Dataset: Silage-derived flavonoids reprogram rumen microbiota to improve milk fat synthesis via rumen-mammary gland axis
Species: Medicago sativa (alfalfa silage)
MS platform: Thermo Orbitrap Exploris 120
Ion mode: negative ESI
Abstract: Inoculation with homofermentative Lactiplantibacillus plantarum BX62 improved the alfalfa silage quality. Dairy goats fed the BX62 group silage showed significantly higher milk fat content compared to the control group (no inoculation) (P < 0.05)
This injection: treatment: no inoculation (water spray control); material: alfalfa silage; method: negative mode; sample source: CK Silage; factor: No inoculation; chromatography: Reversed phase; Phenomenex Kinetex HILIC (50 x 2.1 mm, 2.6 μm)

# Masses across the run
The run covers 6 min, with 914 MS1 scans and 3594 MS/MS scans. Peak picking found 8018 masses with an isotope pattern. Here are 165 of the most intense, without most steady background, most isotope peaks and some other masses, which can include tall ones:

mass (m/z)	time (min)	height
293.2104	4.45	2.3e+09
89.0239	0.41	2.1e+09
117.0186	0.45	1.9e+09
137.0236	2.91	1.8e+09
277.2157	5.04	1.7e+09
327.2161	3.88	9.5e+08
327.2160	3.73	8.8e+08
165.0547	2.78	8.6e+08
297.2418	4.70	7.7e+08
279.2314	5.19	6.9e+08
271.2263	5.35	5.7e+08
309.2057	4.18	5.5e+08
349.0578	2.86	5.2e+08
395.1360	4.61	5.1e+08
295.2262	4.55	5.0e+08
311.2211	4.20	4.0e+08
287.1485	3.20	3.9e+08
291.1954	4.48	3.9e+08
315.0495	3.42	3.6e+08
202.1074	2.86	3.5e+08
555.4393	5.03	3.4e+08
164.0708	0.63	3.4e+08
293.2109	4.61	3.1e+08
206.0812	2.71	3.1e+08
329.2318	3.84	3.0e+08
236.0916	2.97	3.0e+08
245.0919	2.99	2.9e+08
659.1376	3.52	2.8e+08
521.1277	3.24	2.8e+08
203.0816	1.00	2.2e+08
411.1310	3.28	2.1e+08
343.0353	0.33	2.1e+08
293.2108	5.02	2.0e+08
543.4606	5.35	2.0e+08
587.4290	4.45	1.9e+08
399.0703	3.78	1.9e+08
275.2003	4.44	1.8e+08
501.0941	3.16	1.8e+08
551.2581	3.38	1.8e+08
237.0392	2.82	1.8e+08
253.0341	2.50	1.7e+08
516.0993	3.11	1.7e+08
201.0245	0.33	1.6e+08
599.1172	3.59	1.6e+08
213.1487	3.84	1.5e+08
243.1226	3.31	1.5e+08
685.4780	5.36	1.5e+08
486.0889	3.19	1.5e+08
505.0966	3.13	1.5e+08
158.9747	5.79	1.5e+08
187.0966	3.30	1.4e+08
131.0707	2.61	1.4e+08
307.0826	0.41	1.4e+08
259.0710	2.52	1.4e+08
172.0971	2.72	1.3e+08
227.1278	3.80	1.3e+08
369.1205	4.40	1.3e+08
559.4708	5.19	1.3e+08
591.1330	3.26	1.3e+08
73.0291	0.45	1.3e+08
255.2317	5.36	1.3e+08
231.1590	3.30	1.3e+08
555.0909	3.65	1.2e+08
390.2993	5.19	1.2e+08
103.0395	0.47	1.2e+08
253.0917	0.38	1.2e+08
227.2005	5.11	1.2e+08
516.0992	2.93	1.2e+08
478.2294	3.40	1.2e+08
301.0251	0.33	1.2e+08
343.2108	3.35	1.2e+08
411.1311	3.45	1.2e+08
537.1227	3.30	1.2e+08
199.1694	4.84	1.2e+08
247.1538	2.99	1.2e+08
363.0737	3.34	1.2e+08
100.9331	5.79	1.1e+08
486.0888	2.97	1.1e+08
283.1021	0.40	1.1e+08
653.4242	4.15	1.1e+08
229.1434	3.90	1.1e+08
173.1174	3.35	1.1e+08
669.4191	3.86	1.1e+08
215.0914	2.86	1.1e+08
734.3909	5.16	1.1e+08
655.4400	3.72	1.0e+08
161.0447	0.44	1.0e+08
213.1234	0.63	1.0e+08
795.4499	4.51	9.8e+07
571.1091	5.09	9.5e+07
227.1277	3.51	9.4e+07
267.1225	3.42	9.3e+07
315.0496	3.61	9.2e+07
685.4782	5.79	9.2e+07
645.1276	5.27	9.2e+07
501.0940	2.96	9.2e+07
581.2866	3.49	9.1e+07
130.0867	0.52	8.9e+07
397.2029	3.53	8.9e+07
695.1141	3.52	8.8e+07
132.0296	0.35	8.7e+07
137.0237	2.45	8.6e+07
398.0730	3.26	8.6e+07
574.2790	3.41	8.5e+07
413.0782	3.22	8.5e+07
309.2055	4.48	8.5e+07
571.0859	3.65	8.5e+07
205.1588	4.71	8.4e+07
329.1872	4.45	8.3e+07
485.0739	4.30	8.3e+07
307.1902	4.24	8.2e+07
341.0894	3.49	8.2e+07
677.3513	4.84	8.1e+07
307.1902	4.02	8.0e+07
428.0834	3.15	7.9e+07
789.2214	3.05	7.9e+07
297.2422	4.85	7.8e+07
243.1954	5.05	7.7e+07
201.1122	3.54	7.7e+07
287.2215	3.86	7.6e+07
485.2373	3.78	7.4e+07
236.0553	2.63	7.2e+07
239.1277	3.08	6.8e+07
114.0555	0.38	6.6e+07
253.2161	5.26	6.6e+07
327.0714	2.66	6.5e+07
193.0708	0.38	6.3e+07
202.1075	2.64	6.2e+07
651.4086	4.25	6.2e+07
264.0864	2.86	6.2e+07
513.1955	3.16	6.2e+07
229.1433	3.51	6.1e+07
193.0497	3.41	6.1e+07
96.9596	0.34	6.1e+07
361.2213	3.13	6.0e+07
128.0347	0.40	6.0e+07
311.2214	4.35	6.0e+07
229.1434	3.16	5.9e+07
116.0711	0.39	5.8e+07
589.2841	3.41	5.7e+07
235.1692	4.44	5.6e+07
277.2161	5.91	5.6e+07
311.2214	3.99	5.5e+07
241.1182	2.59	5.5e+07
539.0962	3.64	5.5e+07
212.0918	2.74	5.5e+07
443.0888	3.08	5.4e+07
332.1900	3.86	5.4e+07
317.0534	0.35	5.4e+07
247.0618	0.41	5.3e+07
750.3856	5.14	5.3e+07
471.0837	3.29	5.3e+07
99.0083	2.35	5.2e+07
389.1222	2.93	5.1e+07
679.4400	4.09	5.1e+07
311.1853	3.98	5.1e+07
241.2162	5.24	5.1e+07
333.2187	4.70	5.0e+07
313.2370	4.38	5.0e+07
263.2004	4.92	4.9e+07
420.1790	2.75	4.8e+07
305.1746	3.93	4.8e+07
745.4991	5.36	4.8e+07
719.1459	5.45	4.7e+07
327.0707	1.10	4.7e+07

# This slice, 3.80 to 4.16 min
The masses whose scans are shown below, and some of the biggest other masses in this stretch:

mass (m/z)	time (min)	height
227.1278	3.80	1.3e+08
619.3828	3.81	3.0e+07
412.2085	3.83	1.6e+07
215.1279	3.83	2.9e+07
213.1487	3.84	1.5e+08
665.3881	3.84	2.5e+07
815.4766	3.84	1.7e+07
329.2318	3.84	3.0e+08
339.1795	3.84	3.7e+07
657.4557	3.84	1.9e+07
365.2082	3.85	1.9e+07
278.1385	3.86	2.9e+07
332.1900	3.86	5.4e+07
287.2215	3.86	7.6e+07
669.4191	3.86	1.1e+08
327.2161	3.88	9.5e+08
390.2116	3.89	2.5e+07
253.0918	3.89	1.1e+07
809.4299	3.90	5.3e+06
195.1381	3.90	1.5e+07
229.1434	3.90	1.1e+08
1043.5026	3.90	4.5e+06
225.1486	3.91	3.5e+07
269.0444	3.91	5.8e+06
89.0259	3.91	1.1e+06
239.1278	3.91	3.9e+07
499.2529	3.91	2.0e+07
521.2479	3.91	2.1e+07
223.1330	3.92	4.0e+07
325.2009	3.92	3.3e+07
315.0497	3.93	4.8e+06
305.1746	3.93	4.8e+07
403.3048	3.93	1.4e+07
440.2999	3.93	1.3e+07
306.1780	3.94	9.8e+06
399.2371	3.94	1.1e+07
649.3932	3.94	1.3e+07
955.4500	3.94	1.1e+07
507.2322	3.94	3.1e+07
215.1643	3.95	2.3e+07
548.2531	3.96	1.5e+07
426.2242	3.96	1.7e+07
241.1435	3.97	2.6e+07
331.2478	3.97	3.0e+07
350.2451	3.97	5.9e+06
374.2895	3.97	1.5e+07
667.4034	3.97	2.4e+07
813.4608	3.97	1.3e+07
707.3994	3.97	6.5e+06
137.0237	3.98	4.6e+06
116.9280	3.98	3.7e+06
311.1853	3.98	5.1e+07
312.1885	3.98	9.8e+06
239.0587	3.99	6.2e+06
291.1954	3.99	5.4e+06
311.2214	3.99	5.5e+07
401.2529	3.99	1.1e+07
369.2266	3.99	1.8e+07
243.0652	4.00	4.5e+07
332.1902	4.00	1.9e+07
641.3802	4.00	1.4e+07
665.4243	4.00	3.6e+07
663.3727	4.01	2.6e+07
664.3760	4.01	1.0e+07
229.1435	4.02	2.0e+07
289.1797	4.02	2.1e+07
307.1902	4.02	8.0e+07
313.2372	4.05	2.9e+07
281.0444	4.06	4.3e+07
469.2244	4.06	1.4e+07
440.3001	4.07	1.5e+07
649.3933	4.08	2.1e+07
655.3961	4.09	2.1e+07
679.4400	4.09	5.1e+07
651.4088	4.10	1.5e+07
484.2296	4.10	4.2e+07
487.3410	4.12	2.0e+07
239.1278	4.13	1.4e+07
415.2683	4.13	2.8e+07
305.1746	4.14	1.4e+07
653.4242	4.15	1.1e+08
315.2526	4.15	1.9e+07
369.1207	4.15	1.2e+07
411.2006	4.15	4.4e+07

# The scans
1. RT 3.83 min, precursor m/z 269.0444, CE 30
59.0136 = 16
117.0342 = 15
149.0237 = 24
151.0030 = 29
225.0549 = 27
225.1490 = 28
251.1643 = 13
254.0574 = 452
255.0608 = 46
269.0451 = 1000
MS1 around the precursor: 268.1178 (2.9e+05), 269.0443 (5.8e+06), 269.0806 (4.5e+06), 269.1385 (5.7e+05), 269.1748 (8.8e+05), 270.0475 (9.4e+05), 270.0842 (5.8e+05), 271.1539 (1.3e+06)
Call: The ion is C15H9O5-. The spectrum may be mixed.

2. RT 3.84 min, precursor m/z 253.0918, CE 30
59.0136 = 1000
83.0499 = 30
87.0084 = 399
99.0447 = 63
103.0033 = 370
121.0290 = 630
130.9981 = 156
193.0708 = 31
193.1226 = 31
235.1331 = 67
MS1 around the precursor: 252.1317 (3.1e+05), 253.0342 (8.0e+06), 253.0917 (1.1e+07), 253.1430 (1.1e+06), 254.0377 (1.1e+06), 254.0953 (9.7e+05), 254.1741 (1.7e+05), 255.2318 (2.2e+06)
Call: The ion is C9H17O8-. Confidence 0.99.
Assigned peaks: 59.0136 C2H3O2-; 87.0084 C3H3O3-; 99.0447 C5H7O2-; 103.0033 C3H3O4-; 121.0290 C7H5O2-; 130.9981 C4H3O5-
Structure candidates for C7H14O6 [M+CH3COO]-, most likely first: Quebrachitol, COC1C(O)C(O)C(O)C(O)C1O 0.10; Methyl beta-galactoside, COC1OC(CO)C(O)C(O)C1O 0.04; something else 0.86

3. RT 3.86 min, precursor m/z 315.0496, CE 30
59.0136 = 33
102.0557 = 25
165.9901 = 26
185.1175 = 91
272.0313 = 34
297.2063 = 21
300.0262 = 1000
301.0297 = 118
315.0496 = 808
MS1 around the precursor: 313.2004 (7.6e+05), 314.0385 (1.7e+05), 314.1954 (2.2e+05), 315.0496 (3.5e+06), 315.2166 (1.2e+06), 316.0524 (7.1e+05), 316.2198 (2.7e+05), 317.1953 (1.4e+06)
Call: The ion is C16H11O7-. Confidence 1.00. Class: Flavonoids.
Assigned peaks: 300.0262 C15H8O7-•; 315.0496 C16H11O7- precursor

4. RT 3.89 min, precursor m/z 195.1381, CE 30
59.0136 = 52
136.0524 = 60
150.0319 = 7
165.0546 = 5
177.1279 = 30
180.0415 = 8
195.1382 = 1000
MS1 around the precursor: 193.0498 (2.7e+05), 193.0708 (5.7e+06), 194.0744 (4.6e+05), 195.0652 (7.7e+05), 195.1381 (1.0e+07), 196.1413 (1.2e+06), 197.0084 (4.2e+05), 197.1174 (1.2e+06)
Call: The ion is C12H19O2-. Confidence 1.00.
Assigned peaks: 59.0136 C2H3O2-; 177.1279 C12H17O- loss of H2O; 195.1382 C12H19O2- precursor

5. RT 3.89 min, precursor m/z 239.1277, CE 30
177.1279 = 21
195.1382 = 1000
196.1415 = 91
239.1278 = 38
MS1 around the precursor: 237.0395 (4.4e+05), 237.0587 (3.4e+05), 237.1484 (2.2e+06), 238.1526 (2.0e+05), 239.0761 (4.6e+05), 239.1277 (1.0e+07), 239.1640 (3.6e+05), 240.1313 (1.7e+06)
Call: Likely formula C13H20O4 ([M-H]-, ion C13H19O4-). Confidence 0.98.
Assigned peaks: 195.1382 C12H19O2- loss of CO2; 239.1278 C13H19O4- precursor

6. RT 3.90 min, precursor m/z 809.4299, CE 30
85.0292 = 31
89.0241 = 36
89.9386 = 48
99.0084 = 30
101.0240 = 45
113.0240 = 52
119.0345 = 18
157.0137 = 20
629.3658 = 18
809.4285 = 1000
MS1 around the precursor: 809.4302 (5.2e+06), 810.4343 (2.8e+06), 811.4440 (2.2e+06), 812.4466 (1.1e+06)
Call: Likely formula C42H66O15 ([M-H]-, ion C42H65O15-). Confidence 0.87.
Assigned peaks: 85.0292 C4H5O2-; 89.0241 C3H5O3-; 99.0084 C4H3O3-; 101.0240 C4H5O3-; 113.0240 C5H5O3-; 119.0345 C4H7O4-; 157.0137 C6H5O5-; 629.3658 C36H53O9-; 809.4285 C42H65O15- precursor
Structure candidates for C42H66O15 [M-H]-, most likely first: Azukisaponin III, CC1(C(=O)O)CCC2(C)CCC3(C)C(=CCC4C5(C)CCC(OC6OC(C(=O)O)C(O)C(O)C6OC6OC(CO)C(O)C(O)C6O)C(C)(CO)C5CCC43C)C2C1 0.08; Spinasaponin B, CC1(C)CCC2(C(=O)O)CCC3(C)C(=CCC4C5(C)CCC(OC6OC(C(=O)O)C(O)C(OC7OC(CO)C(O)C(O)C7O)C6O)C(C)(CO)C5CCC43C)C2C1 0.05; CC1(C)CCC2(C(=O)O)CCC3(C)C(=CCC4C5(C)CCC(OC6OC(C(=O)O)C(O)C(O)C6OC6OC(CO)C(O)C(O)C6O)C(C)(CO)C5CCC43C)C2C1 0.04; something else 0.83

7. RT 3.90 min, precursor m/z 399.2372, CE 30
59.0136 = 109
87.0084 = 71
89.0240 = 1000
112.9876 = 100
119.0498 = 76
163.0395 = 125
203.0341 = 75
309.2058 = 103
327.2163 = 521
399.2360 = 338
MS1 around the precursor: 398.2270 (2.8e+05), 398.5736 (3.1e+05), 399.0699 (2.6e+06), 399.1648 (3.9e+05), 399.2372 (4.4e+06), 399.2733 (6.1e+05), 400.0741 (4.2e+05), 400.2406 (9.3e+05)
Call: The ion is C21H35O7-. Confidence 1.00.
Assigned peaks: 59.0136 C2H3O2-; 87.0084 C3H3O3-; 89.0240 C3H5O3-; 112.9876 C4HO4-; 119.0498 C8H7O-; 163.0395 C9H7O3-; 203.0341 C11H7O4-; 309.2058 C18H29O4- loss of C3H6O3; 327.2163 C18H31O5- loss of C3H4O2; 399.2360 C21H35O7- precursor

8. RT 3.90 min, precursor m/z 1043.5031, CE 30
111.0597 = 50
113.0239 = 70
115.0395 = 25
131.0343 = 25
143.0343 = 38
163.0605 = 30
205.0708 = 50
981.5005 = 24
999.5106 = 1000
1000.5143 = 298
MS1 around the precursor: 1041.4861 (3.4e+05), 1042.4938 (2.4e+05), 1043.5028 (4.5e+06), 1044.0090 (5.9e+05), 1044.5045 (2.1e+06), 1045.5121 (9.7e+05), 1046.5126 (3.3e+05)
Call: Likely formula C51H80O22 ([M-H]-, ion C51H79O22-). Confidence 0.98. Class: Prenol lipids.
Assigned peaks: 113.0239 C5H5O3-; 205.0708 C8H13O6-; 999.5106 C50H79O20- loss of CO2

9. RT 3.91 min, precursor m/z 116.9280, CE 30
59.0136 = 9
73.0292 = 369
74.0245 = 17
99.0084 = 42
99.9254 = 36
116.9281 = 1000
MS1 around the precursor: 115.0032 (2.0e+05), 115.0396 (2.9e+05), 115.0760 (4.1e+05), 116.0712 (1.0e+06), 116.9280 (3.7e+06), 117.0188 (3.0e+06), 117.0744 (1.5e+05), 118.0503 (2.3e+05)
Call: No formula scored well. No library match.

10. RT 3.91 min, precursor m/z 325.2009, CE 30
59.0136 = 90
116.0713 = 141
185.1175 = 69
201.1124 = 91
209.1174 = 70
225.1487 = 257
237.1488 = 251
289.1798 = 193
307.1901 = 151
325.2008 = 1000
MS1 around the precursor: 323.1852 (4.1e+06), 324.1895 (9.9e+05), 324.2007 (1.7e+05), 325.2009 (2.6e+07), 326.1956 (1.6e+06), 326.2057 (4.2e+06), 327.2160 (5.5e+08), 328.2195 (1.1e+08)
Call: The ion is C18H29O5-. Confidence 1.00.
Assigned peaks: 59.0136 C2H3O2-; 185.1175 C10H17O3-; 201.1124 C10H17O4-; 209.1174 C12H17O3-; 225.1487 C13H21O3-; 237.1488 C14H21O3- loss of C4H8O2; 289.1798 C18H25O3- loss of 2 H2O; 307.1901 C18H27O4- loss of H2O; 325.2008 C18H29O5- precursor

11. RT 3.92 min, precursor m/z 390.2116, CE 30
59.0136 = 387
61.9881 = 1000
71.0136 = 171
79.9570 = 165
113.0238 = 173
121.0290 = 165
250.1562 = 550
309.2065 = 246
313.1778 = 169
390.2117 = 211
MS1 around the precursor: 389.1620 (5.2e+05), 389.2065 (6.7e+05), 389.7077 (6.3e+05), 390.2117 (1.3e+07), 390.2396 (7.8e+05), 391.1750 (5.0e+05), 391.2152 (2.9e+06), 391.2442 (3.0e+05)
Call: Tentative formulas, best first: C18H32NO8- 0.84. Assuming C18H32NO8-: fragment formulas: 121.0290 C7H5O2-, 113.0238 C5H5O3-, 71.0136 C3H3O2-, 59.0136 C2H3O2-. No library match.

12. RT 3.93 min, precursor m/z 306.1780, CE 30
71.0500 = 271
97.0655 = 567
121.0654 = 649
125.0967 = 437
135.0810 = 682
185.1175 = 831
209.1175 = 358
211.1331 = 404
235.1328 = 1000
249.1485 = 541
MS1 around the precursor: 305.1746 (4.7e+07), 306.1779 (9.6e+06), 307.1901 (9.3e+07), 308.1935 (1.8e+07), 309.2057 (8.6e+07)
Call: Likely formula C18H26O4 ([M-H]-, ion C18H25O4-). What was isolated is the M+1 isotope of that ion. Confidence 0.92.

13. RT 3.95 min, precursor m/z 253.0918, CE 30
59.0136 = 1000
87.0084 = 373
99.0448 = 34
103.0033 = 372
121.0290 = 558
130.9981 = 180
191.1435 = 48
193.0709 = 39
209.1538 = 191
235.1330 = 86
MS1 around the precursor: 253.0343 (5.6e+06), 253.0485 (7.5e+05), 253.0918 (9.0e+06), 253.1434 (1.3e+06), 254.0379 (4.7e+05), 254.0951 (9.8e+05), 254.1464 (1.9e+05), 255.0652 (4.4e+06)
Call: The ion is C9H17O8-. Confidence 0.99.
Assigned peaks: 59.0136 C2H3O2-; 87.0084 C3H3O3-; 103.0033 C3H3O4-; 121.0290 C7H5O2-; 130.9981 C4H3O5-
Structure candidates for C7H14O6 [M+CH3COO]-, most likely first: Quebrachitol, COC1C(O)C(O)C(O)C(O)C1O 0.10; Methyl beta-galactoside, COC1OC(CO)C(O)C(O)C1O 0.04; something else 0.86

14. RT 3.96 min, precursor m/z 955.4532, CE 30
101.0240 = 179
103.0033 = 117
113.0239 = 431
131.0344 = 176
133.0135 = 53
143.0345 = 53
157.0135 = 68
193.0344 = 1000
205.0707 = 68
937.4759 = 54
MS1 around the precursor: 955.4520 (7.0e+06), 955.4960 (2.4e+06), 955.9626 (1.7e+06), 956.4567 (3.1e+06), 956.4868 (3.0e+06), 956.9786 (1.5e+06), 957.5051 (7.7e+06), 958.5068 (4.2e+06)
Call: Small ions: 157.0135 C6H5O5-, 143.0345 C6H7O4-, 131.0344 C5H7O4-, 113.0239 C5H5O3-, 103.0033 C3H3O4-, 101.0240 C4H5O3-. No formula scored well. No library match.

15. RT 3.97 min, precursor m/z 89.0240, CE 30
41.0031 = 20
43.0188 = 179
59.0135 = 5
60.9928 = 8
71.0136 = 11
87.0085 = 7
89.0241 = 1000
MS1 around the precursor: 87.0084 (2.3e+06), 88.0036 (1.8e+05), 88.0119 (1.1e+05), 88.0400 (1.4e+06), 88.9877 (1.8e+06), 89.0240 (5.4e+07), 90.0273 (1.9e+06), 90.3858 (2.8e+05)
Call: The ion is C3H5O3-. Confidence 1.00.
Assigned peaks: 41.0031 C2HO- loss of CH4O2; 43.0188 C2H3O- loss of CH2O2; 60.9928 CHO3- loss of C2H4; 71.0136 C3H3O2- loss of H2O; 89.0241 C3H5O3- precursor

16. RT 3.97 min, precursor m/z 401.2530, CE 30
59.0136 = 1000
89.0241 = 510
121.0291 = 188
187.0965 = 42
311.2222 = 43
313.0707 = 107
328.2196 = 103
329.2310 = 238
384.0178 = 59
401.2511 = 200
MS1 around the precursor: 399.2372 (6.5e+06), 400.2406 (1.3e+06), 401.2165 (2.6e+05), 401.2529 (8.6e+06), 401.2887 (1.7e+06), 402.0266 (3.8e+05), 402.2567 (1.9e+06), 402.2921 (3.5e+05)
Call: Ion formula probably C21H37O7-. Confidence 0.89.
Assigned peaks: 59.0136 C2H3O2-; 89.0241 C3H5O3-; 121.0291 C7H5O2-; 187.0965 C9H15O4-; 311.2222 C18H31O4- loss of C3H6O3; 329.2310 C18H33O5- loss of C3H4O2; 401.2511 C21H37O7- precursor

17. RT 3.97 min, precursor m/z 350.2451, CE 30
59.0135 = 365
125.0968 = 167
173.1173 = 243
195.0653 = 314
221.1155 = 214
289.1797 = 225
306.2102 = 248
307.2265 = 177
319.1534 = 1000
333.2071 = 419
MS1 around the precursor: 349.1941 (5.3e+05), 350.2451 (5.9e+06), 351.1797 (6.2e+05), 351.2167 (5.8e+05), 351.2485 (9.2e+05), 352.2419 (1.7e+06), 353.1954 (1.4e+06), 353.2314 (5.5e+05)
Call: Small ions: 173.1173 C9H17O3-, 125.0968 C8H13O-, 59.0135 C2H3O2-. No formula scored well. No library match.

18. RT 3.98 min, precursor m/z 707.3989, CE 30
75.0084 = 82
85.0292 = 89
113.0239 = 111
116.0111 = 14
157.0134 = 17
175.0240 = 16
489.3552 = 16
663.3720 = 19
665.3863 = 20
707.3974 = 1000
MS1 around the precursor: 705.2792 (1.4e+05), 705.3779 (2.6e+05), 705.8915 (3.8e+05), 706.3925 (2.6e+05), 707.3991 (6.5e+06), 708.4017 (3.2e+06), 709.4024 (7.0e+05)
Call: Likely formula C38H60O12 ([M-H]-, ion C38H59O12-). Confidence 0.98.
Assigned peaks: 75.0084 C2H3O3-; 85.0292 C4H5O2-; 113.0239 C5H5O3-; 157.0134 C6H5O5-; 175.0240 C6H7O6-; 489.3552 C30H49O5-; 663.3720 C36H55O11- loss of C2H4O; 665.3863 C36H57O11- loss of C2H2O; 707.3974 C38H59O12- precursor

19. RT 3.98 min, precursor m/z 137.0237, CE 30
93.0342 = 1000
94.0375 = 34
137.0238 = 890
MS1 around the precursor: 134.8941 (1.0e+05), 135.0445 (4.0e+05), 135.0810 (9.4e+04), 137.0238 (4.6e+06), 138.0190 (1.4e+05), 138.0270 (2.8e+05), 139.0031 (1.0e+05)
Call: Likely formula C7H6O3 ([M-H]-, ion C7H5O3-). Confidence 0.99.
Assigned peaks: 93.0342 C6H5O- loss of CO2; 137.0238 C7H5O3- precursor
Structure candidates for C7H6O3 [M-H]-, most likely first: 4-Hydroxybenzoic acid, O=C(O)c1ccc(O)cc1 0.24; Salicylic acid, O=C(O)c1ccccc1O 0.15; 3-oxocyclohexa-1,4-diene-1-carboxylic acid, O=C1C=CCC(C(=O)O)=C1 0.03; something else 0.58

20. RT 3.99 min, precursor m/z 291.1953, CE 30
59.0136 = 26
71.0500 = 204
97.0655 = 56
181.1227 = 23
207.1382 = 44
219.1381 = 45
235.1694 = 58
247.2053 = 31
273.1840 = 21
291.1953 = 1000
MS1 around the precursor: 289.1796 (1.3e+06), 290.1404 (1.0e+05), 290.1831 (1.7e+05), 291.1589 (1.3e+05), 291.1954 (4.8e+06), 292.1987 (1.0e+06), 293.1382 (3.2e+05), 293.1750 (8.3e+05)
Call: The ion is C18H27O3-. Confidence 1.00. Class: Fatty Acyls. Possibly formed in the source.
Assigned peaks: 59.0136 C2H3O2-; 71.0500 C4H7O-; 97.0655 C6H9O-; 181.1227 C11H17O2-; 207.1382 C13H19O2- loss of C5H8O; 219.1381 C14H19O2- loss of C4H8O; 235.1694 C15H23O2- loss of C3H4O; 247.2053 C17H27O- loss of CO2; 273.1840 C18H25O2- loss of H2O; 291.1953 C18H27O3- precursor

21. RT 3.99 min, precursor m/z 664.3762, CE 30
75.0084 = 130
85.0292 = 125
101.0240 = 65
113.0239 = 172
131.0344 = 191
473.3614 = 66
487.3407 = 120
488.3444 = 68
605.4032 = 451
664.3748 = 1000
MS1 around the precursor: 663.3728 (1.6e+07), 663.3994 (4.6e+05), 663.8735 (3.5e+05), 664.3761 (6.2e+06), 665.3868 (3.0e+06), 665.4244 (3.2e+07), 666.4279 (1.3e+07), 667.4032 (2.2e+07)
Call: Likely formula C36H56O11 ([M-H]-, ion C36H55O11-). What was isolated is the M+1 isotope of that ion. Confidence 0.90.

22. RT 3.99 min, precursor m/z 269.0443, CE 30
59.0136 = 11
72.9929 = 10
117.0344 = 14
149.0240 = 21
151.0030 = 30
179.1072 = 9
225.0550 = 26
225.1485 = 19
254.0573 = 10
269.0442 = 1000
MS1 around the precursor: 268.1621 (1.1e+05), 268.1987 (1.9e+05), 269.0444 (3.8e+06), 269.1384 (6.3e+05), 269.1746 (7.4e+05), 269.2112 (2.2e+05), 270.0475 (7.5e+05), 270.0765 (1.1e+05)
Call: The ion is C15H9O5-. Confidence 1.00. Class: Flavonoids.
Assigned peaks: 72.9929 C2HO3-; 117.0344 C8H5O-; 149.0240 C8H5O3-; 225.0550 C14H9O3- loss of CO2; 269.0442 C15H9O5- precursor

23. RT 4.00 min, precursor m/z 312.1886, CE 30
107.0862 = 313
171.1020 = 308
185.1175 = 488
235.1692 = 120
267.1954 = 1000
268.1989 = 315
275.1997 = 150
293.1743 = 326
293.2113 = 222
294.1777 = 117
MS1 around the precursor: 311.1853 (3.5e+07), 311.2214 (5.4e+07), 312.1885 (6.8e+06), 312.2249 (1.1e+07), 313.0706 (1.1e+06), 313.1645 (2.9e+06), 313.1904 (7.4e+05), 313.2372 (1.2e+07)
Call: Small ions: 171.1020 C9H15O3-, 107.0862 C8H11-. No formula scored well. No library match. The spectrum may be mixed.

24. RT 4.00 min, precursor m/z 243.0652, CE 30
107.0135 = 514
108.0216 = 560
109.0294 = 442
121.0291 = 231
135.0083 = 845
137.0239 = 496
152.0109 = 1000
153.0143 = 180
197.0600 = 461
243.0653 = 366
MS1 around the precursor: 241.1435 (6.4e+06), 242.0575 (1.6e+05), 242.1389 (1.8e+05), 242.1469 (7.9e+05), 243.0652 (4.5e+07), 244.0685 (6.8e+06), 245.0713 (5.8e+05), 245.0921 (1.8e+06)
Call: The ion is C14H11O4-. Confidence 1.00. Class: Benzene and substituted derivatives.
Assigned peaks: 108.0216 C6H4O2-•; 109.0294 C6H5O2-; 121.0291 C7H5O2-; 137.0239 C7H5O3-; 152.0109 C7H4O4-•; 197.0600 C13H9O2- loss of CH2O2; 243.0653 C14H11O4- precursor

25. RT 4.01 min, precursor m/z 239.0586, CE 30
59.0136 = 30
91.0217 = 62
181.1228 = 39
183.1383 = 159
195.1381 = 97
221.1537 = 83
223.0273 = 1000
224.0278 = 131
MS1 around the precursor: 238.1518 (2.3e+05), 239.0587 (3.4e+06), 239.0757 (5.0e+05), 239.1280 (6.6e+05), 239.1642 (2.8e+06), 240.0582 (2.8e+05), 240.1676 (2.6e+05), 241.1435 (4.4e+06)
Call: Tentative formulas, best first: C8H15O6S- 0.26. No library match. The spectrum may be mixed.

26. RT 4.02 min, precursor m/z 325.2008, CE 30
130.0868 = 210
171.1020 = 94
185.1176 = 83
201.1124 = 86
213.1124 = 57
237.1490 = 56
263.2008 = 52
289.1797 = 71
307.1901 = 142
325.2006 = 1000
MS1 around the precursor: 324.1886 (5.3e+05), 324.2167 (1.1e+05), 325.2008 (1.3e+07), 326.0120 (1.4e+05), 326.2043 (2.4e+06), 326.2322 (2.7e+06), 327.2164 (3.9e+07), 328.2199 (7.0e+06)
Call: The ion is C18H29O5-. Confidence 1.00.
Assigned peaks: 171.1020 C9H15O3-; 185.1176 C10H17O3-; 201.1124 C10H17O4-; 213.1124 C11H17O4-; 237.1490 C14H21O3- loss of C4H8O2; 263.2008 C17H27O2- loss of CH2O3; 289.1797 C18H25O3- loss of 2 H2O; 307.1901 C18H27O4- loss of H2O; 325.2006 C18H29O5- precursor

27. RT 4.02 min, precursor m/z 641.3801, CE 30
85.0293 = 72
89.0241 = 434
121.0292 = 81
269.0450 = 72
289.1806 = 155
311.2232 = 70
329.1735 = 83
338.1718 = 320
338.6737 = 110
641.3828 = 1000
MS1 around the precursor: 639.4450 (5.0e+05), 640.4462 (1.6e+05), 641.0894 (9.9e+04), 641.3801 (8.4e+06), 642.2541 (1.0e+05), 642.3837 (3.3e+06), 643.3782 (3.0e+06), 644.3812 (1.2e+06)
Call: Small ions: 89.0241 C3H5O3-, 85.0293 C4H5O2-. No formula scored well. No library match.

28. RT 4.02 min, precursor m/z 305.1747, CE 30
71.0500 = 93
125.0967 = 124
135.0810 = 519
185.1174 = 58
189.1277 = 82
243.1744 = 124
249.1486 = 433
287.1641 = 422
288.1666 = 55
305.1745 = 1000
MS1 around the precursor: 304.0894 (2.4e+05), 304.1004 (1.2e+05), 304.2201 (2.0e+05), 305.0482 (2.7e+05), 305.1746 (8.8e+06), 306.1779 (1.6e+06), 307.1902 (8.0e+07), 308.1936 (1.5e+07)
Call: The ion is C18H25O4-. Confidence 1.00.
Assigned peaks: 71.0500 C4H7O-; 125.0967 C8H13O-; 135.0810 C9H11O-; 185.1174 C10H17O3-; 189.1277 C13H17O-; 243.1744 C17H23O- loss of CH2O3; 249.1486 C15H21O3- loss of C3H4O; 287.1641 C18H23O3- loss of H2O; 305.1745 C18H25O4- precursor

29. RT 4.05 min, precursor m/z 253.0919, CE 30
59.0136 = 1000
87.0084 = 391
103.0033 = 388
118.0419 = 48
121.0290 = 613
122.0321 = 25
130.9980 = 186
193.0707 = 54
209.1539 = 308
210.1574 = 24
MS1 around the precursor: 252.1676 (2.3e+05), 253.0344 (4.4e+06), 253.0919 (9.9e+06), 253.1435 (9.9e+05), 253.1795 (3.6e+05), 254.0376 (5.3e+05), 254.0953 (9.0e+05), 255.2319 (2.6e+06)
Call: The ion is C9H17O8-. Confidence 0.99.
Assigned peaks: 59.0136 C2H3O2-; 87.0084 C3H3O3-; 103.0033 C3H3O4-; 121.0290 C7H5O2-; 130.9980 C4H3O5-; 193.0707 C7H13O6- loss of C2H4O2
Structure candidates for C7H14O6 [M+CH3COO]-, most likely first: Quebrachitol, COC1C(O)C(O)C(O)C(O)C1O 0.10; Methyl beta-galactoside, COC1OC(CO)C(O)C(O)C1O 0.04; something else 0.86

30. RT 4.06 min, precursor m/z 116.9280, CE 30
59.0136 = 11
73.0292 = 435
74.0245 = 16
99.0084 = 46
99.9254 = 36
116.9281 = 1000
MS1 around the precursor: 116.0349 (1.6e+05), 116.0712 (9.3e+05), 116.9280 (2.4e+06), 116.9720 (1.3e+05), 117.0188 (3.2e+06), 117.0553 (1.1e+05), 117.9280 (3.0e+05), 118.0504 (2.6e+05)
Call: No formula scored well. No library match. The spectrum may be mixed.

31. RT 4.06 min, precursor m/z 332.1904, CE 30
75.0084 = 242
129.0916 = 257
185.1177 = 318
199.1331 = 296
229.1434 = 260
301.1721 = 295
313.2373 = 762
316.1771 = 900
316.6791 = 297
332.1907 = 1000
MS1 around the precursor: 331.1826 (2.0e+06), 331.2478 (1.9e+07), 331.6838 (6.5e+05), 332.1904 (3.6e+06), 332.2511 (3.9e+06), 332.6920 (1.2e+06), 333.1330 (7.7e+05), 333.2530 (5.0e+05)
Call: Reads as multiply charged ion. This ion alone may not settle the call. Confidence 0.90. The spectrum may be mixed.

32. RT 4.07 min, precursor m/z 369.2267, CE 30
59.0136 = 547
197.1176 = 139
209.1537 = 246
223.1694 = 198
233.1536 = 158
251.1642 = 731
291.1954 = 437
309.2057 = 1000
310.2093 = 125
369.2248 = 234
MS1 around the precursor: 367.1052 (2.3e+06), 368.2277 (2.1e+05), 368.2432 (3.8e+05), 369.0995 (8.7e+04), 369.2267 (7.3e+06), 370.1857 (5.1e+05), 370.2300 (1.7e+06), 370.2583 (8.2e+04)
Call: The ion is C20H33O6-. Confidence 1.00.
Assigned peaks: 59.0136 C2H3O2-; 197.1176 C11H17O3-; 209.1537 C13H21O2-; 223.1694 C14H23O2-; 233.1536 C15H21O2-; 251.1642 C15H23O3-; 291.1954 C18H27O3- loss of C2H6O3; 309.2057 C18H29O4- loss of C2H4O2; 369.2248 C20H33O6- precursor

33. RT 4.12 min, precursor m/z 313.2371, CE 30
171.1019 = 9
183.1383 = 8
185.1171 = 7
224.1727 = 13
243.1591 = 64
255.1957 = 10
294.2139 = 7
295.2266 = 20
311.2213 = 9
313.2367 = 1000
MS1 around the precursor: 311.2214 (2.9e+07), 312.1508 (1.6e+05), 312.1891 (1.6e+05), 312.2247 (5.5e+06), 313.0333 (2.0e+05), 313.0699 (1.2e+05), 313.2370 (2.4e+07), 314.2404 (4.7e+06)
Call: The ion is C18H33O4-. Confidence 1.00. Class: Fatty Acyls.
Assigned peaks: 171.1019 C9H15O3-; 183.1383 C11H19O2-; 185.1171 C10H17O3-; 243.1591 C13H23O4- loss of C5H10; 255.1957 C15H27O3- loss of C3H6O; 295.2266 C18H31O3- loss of H2O; 313.2367 C18H33O4- precursor

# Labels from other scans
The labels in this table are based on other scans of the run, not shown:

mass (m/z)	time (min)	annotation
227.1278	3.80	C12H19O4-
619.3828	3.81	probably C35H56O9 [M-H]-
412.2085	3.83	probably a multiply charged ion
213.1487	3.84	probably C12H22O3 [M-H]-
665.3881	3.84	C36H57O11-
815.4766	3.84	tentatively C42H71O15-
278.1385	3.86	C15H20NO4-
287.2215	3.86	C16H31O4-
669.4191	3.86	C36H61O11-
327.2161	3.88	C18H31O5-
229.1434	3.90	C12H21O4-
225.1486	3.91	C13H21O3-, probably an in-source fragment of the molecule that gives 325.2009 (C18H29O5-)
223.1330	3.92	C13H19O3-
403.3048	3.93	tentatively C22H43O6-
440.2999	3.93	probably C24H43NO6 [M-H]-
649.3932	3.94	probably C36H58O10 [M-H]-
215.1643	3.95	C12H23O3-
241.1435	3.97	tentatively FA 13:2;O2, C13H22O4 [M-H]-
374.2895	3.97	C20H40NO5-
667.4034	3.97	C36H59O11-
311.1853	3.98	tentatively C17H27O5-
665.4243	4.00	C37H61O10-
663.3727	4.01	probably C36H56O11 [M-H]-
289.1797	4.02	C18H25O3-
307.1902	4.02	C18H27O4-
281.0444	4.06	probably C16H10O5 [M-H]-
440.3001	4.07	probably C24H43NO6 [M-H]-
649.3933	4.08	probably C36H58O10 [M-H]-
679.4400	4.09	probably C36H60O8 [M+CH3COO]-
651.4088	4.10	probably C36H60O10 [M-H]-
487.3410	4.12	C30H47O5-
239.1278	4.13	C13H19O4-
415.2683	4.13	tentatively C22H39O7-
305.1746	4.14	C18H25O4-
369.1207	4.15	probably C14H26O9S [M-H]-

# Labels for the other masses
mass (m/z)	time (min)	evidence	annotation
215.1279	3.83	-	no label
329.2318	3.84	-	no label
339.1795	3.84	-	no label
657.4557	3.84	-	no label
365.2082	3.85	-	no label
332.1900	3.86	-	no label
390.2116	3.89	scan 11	no label
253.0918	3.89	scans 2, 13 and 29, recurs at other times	C9H17O8- (perhaps background, or a peak's tail)
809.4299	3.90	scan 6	probably C42H66O15 [M-H]-
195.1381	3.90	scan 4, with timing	C12H19O2-, probably an in-source fragment of the molecule that gives 239.1278 (C13H20O4)
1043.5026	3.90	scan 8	probably C51H80O22 [M-H]-
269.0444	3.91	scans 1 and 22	probably C15H9O5- (the spectrum may be mixed)
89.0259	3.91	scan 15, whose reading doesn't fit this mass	no label
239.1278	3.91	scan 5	probably C13H20O4 [M-H]-
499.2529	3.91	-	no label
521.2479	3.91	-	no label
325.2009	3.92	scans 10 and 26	C18H29O5-
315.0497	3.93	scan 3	C16H11O7-
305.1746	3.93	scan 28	C18H25O4-
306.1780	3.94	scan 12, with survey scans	probably an isotope peak of 305.1746
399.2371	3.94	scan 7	C21H35O7-
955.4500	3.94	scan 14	no label
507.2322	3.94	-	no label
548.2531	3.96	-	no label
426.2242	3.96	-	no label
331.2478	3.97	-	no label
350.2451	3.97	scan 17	no label
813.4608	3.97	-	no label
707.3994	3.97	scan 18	probably C38H60O12 [M-H]-
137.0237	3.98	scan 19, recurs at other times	probably C7H6O3 [M-H]- (perhaps background, or a peak's tail)
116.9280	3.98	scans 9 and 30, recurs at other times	no label (perhaps background, or a peak's tail)
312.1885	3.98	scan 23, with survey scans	probably an isotope peak of 311.1853
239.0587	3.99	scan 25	no label
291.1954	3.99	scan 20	C18H27O3-
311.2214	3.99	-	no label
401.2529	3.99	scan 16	tentatively C21H37O7-
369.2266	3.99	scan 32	C20H33O6-
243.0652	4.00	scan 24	C14H11O4-
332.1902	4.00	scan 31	probably a multiply charged ion
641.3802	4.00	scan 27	no label
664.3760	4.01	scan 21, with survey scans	probably an isotope peak of 663.3727
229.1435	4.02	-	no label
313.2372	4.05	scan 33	C18H33O4-
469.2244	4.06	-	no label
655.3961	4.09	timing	probably [M+Cl]- of the molecule that gives 679.4400 (C36H60O8)
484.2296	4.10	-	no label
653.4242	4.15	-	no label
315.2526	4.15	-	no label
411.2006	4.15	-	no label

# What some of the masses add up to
- At 3.91 min, 2 masses probably come from one molecule, C13H20O4: 239.1278 [M-H]- and 195.1381 fragment.
- At 4.09 min, 2 masses probably come from one molecule, C36H60O8: 679.4400 [M+CH3COO]- and 655.3961 [M+Cl]-.